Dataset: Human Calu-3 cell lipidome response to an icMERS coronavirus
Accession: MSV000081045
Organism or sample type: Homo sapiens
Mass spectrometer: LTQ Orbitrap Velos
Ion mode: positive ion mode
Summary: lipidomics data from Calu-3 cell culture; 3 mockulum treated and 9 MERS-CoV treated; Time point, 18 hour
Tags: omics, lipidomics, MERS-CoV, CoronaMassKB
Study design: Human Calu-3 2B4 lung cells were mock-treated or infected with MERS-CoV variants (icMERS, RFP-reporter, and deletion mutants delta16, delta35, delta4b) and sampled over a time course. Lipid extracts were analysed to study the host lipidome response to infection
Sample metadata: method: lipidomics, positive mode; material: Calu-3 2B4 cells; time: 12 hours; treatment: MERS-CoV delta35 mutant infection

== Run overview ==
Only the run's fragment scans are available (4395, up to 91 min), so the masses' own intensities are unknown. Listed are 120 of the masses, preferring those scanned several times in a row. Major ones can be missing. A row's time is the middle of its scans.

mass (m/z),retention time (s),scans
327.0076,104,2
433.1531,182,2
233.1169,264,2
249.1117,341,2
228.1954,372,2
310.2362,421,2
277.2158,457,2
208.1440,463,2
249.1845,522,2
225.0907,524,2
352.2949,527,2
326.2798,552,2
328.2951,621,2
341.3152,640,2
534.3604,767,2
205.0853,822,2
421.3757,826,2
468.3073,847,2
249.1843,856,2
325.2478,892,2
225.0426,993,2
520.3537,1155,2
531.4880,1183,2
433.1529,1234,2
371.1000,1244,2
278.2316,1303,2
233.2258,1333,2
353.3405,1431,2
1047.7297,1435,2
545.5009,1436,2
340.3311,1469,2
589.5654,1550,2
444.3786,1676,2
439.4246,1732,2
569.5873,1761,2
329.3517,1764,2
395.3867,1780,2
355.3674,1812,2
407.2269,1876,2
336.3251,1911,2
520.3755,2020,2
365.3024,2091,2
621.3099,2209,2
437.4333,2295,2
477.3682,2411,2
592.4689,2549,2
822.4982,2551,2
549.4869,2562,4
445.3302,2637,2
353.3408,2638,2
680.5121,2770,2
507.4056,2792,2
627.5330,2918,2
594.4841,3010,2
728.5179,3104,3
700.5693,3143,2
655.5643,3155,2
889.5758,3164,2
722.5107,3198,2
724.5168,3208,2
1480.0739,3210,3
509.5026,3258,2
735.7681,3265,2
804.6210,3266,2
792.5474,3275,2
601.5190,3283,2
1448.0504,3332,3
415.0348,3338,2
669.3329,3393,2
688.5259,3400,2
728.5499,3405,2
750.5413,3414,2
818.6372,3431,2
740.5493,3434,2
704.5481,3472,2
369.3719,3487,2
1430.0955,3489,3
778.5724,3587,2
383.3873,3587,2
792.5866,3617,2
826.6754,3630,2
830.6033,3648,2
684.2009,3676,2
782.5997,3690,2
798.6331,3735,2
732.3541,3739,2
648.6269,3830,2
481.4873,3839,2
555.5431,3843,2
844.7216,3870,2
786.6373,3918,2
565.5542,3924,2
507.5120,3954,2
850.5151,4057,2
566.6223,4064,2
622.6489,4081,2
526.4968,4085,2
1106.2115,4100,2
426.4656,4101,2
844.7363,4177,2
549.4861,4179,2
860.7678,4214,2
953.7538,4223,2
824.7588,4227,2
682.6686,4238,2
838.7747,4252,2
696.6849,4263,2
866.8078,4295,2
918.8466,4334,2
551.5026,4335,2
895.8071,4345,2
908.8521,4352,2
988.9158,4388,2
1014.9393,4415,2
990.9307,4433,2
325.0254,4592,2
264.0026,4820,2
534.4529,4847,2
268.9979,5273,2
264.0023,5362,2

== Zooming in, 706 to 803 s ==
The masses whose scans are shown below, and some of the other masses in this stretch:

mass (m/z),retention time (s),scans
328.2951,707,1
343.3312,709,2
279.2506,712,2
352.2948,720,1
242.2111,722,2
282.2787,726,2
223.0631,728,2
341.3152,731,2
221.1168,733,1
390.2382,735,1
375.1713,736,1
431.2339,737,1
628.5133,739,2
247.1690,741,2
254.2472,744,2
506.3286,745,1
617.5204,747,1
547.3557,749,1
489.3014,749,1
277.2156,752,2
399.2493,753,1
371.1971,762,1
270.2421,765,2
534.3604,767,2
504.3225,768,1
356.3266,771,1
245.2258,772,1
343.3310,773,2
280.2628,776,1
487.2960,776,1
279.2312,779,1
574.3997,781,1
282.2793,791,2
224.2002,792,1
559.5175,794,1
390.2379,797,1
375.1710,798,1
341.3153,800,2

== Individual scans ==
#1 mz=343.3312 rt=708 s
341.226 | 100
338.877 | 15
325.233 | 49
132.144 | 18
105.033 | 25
Best ion formula, uncertain: C20H43N2O2+.

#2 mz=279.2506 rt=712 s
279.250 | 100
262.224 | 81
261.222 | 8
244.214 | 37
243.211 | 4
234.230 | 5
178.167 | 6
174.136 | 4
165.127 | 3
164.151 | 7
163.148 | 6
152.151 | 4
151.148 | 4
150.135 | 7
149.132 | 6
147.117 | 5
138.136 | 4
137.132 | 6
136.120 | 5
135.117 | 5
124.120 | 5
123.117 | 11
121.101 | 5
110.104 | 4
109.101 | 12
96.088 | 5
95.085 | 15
Composition C18H32NO+; not identified further. The selected precursor is its M+1 isotope peak.

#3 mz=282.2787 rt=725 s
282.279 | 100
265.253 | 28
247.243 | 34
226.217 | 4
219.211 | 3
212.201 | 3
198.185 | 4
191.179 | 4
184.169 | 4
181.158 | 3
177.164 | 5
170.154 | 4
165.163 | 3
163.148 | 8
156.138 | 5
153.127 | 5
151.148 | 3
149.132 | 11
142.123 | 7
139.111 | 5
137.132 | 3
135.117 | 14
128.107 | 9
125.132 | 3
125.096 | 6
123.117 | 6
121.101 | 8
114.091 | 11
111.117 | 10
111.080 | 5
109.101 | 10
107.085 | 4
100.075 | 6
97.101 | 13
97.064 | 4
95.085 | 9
Composition C18H36NO+; not identified further. Likely class: Fatty Acyls.
Fragment ions:
- 282.279 precursor
- 265.253 C18H33O+ (loss of NH3)
- 226.217 C14H28NO+ (loss of C4H8)
- 219.211 C16H27+
- 212.201 C13H26NO+ (loss of C5H10)
- 198.185 C12H24NO+ (loss of C6H12)
- 184.169 C11H22NO+ (loss of C7H14)
- 181.158 C12H21O+ (loss of C6H15N)
- 170.154 C10H20NO+ (loss of C8H16)
- 165.163 C12H21+ (loss of C6H15NO)
- 156.138 C9H18NO+ (loss of C9H18)
- 153.127 C10H17O+ (loss of C8H19N)
- 151.148 C11H19+ (loss of C7H17NO)
- 149.132 C11H17+
- 142.123 C8H16NO+ (loss of C10H20)
- 139.111 C9H15O+ (loss of C9H21N)
- 137.132 C10H17+ (loss of C8H19NO)
- 135.117 C10H15+
- 128.107 C7H14NO+ (loss of C11H22)
- 125.132 C9H17+ (loss of C9H19NO)
- 125.096 C8H13O+ (loss of C10H23N)
- 123.117 C9H15+ (loss of C9H21NO)
- 121.101 C9H13+
- 114.091 C6H12NO+ (loss of C12H24)
- 111.117 C8H15+ (loss of C10H21NO)
- 111.080 C7H11O+ (loss of C11H25N)
- 109.101 C8H13+ (loss of C10H23NO)
- 107.085 C8H11+
- 100.075 C5H10NO+ (loss of C13H26)
- 97.101 C7H13+ (loss of C11H23NO)
- 97.064 C6H9O+ (loss of C12H27N)
- 95.085 C7H11+ (loss of C11H25NO)

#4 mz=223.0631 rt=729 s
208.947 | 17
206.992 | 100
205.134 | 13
Reads as siloxane background ion. A better scan would help confirm this.

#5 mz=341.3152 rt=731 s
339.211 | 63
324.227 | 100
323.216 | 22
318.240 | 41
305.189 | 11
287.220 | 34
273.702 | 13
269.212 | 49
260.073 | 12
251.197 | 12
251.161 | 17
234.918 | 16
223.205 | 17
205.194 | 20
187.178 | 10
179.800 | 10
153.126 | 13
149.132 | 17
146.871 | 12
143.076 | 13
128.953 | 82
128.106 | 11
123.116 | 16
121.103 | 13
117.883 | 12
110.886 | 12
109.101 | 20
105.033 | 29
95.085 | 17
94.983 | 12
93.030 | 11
Low-mass fragments fit 149.132 C11H17+, 109.101 C8H13+, 95.085 C7H11+. No formula scored well. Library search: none.

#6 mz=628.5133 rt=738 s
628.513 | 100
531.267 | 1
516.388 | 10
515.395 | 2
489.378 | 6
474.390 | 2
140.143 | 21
Formula candidates: C36H70NO7+ 0.88. Under C36H70NO7+: fragment formulas: 516.388 C28H54NO7+, 515.395 C29H55O7+, 489.378 C27H53O7+, 140.143 C9H18N+. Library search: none.

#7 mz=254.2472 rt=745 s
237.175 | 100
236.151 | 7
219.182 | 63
Composition C16H32NO+; not identified further. A better scan would help confirm this. Some main peaks are unassigned, so the spectrum may be mixed.

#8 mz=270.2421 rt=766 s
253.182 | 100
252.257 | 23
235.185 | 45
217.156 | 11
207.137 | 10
Composition C16H32NO2+; not identified further. A better scan would help confirm this. Some main peaks are unassigned, so the spectrum may be mixed.

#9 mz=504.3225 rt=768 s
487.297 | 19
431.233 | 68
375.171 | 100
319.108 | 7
Best ion formula, uncertain: C29H47NO4P+.
Fragment ions:
- 487.297 C29H44O4P+ (loss of NH3)
- 431.233 C25H36O4P+ (loss of C4H11N)
- 375.171 C21H28O4P+ (loss of C8H19N)
- 319.108 C17H20O4P+ (loss of C12H27N)
Possible structures for C29H43O4P [M+NH4]+ (probability):
- CC(C)(C)c1cc2c(c(C(C)(C)C)c1)OP(=O)(O)Oc1c(cc(C(C)(C)C)cc1C(C)(C)C)C2 (47%)
- something else (53%)

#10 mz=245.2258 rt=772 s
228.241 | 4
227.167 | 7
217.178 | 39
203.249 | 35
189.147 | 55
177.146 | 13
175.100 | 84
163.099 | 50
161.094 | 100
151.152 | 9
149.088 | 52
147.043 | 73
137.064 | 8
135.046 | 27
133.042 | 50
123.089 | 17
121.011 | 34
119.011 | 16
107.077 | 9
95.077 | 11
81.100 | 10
Composition C18H29+; not identified further. A better scan would help confirm this. Some main peaks are unassigned, so the spectrum may be mixed.

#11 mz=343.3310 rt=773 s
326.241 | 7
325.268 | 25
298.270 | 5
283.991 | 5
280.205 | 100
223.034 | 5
Best ion formula, uncertain: C20H43N2O2+.

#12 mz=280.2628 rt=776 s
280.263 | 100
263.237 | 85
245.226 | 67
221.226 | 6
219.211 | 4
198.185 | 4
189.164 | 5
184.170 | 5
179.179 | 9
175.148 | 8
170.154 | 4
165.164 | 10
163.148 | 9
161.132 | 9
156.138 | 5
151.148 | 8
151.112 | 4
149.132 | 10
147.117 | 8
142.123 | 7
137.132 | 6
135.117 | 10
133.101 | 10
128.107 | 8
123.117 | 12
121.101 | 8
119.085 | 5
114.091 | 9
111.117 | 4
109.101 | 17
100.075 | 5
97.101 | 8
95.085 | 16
Tentatively the lipid FA 18:2 amide (C18H33NO, [M+H]+).
Fragment ions:
- 280.263 precursor
- 263.237 C18H31O+ (loss of NH3)
- 245.226 C18H29+ (loss of H2O + NH3)
- 221.226 C16H29+ (loss of C2H5NO)
- 219.211 C16H27+ (loss of C2H7NO)
- 198.185 C12H24NO+ (loss of C6H10)
- 184.170 C11H22NO+ (loss of C7H12)
- 179.179 C13H23+ (loss of C5H11NO)
- 170.154 C10H20NO+ (loss of C8H14)
- 165.164 C12H21+ (loss of C6H13NO)
- 163.148 C12H19+ (loss of C6H15NO)
- 156.138 C9H18NO+ (loss of C9H16)
- 151.148 C11H19+ (loss of C7H15NO)
- 151.112 C10H15O+ (loss of C8H19N)
- 149.132 C11H17+ (loss of C7H17NO)
- 147.117 C11H15+
- 142.123 C8H16NO+ (loss of C10H18)
- 137.132 C10H17+ (loss of C8H17NO)
- 135.117 C10H15+ (loss of C8H19NO)
- 133.101 C10H13+
- 128.107 C7H14NO+ (loss of C11H20)
- 123.117 C9H15+ (loss of C9H19NO)
- 121.101 C9H13+ (loss of C9H21NO)
- 119.085 C9H11+
- 114.091 C6H12NO+ (loss of C12H22)
- 111.117 C8H15+ (loss of C10H19NO)
- 109.101 C8H13+ (loss of C10H21NO)
- 100.075 C5H10NO+ (loss of C13H24)
- 97.101 C7H13+ (loss of C11H21NO)
- 95.085 C7H11+ (loss of C11H23NO)

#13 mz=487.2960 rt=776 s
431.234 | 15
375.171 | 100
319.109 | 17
Tentatively CC(C)(C)c1cc2c(c(C(C)(C)C)c1)OP(=O)(O)Oc1c(cc(C(C)(C)C)cc1C(C)(C)C)C2 (C29H43O4P, [M+H]+). Likely class: Organic phosphoric acids and derivatives.
Fragment ions:
- 431.234 C25H36O4P+ (loss of C4H8)
- 375.171 C21H28O4P+ (loss of C8H16)
- 319.109 C17H20O4P+ (loss of C12H24)
Possible structures for C29H43O4P [M+H]+ (probability):
- CC(C)(C)c1cc2c(c(C(C)(C)C)c1)OP(=O)(O)Oc1c(cc(C(C)(C)C)cc1C(C)(C)C)C2 (54%)
- CC(C)(C)c1ccc2c(C(C)(C)C)c1Cc1c(C(C)(C)C)ccc(c1C(C)(C)C)OP(=O)(O)O2 (4%)
- COP1(=O)Oc2c(cc(C(C)(C)C)cc2C(C)(C)C)-c2cc(C(C)(C)C)cc(C(C)(C)C)c2O1 (4%)
- CC(C)(C)c1cc2c(c(C(C)(C)C)c1)Cc1c(cc(C(C)(C)C)cc1C(C)(C)C)OP(=O)(O)O2 (4%)
- something else (34%)

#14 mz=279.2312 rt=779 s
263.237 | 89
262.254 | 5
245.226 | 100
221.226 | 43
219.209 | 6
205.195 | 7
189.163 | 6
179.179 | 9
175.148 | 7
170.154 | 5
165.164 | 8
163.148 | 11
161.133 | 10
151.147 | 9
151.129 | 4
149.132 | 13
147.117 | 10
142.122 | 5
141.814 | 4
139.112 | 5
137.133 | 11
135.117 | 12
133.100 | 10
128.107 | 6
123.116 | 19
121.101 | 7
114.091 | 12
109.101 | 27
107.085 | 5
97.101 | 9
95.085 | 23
Composition C18H31O2+; not identified further.

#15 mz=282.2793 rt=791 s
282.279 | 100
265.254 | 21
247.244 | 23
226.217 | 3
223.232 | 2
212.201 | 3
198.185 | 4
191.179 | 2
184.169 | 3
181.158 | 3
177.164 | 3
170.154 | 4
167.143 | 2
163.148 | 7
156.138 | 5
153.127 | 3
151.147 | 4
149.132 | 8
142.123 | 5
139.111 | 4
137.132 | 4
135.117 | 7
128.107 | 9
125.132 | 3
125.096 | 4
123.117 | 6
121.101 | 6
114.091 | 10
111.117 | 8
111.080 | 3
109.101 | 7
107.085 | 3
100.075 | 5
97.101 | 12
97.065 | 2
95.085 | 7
Best ion formula, uncertain: C18H36NO+. Likely class: Fatty Acyls.
Fragment ions:
- 282.279 precursor
- 226.217 C14H28NO+ (loss of C4H8)
- 212.201 C13H26NO+ (loss of C5H10)
- 198.185 C12H24NO+ (loss of C6H12)
- 184.169 C11H22NO+ (loss of C7H14)
- 181.158 C12H21O+ (loss of C6H15N)
- 170.154 C10H20NO+ (loss of C8H16)
- 167.143 C11H19O+ (loss of C7H17N)
- 156.138 C9H18NO+ (loss of C9H18)
- 153.127 C10H17O+ (loss of C8H19N)
- 151.147 C11H19+ (loss of C7H17NO)
- 149.132 C11H17+
- 142.123 C8H16NO+ (loss of C10H20)
- 139.111 C9H15O+ (loss of C9H21N)
- 137.132 C10H17+ (loss of C8H19NO)
- 135.117 C10H15+
- 128.107 C7H14NO+ (loss of C11H22)
- 125.132 C9H17+ (loss of C9H19NO)
- 125.096 C8H13O+ (loss of C10H23N)
- 123.117 C9H15+ (loss of C9H21NO)
- 121.101 C9H13+
- 114.091 C6H12NO+ (loss of C12H24)
- 111.117 C8H15+ (loss of C10H21NO)
- 111.080 C7H11O+ (loss of C11H25N)
- 109.101 C8H13+ (loss of C10H23NO)
- 107.085 C8H11+
- 100.075 C5H10NO+ (loss of C13H26)
- 97.101 C7H13+ (loss of C11H23NO)
- 97.065 C6H9O+ (loss of C12H27N)
- 95.085 C7H11+ (loss of C11H25NO)

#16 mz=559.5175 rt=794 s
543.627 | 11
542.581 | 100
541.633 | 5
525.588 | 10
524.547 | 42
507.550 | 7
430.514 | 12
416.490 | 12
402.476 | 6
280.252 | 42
Reads as inorganic or metal-containing ion.

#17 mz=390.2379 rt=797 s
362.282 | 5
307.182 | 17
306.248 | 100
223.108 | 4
Best ion formula, uncertain: C21H32N3O4+. A better scan would help confirm this. Some main peaks are unassigned, so the spectrum may be mixed.

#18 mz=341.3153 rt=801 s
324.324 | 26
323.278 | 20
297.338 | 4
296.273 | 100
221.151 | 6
Best ion formula, uncertain: C20H41N2O2+. A better scan would help confirm this.

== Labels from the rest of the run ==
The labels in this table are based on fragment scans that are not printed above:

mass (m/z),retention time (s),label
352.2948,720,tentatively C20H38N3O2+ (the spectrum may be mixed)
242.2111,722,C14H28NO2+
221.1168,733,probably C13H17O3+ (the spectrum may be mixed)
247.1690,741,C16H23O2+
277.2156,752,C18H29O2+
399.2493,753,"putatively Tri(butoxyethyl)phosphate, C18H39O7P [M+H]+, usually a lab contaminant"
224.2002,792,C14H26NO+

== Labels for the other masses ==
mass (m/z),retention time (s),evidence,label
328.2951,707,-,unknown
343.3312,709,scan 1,tentatively C20H43N2O2+
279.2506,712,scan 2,perhaps an isotope peak of C18H32NO+
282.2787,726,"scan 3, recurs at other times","C18H36NO+ (perhaps background, or a peak's tail)"
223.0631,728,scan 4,probably a siloxane background ion
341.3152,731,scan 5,unknown
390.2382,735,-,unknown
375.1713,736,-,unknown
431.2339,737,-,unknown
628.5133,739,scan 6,unknown
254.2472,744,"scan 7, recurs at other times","probably C16H32NO+ (the spectrum may be mixed) (perhaps background, or a peak's tail)"
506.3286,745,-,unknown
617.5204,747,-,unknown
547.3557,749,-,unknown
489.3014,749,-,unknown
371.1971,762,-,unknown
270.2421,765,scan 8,probably C16H32NO2+ (the spectrum may be mixed)
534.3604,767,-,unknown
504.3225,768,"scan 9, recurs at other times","tentatively C29H47NO4P+ (perhaps background, or a peak's tail)"
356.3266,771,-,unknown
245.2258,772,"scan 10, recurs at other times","probably C18H29+ (the spectrum may be mixed) (perhaps background, or a peak's tail)"
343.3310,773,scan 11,tentatively C20H43N2O2+
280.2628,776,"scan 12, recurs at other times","tentatively FA 18:2 amide, C18H33NO [M+H]+ (perhaps background, or a peak's tail)"
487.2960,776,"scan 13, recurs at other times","tentatively CC(C)(C)c1cc2c(c(C(C)(C)C)c1)OP(=O)(O)Oc1c(cc(C(C)(C)C)cc1C(C)(C)C)C2, C29H43O4P [M+H]+, usually a lab contaminant (perhaps background, or a peak's tail)"
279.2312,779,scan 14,probably C18H31O2+
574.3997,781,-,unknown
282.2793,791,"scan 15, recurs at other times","tentatively C18H36NO+ (perhaps background, or a peak's tail)"
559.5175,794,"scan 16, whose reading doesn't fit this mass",unknown
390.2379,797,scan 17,tentatively C21H32N3O4+ (the spectrum may be mixed)
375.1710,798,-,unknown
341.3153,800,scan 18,tentatively C20H41N2O2+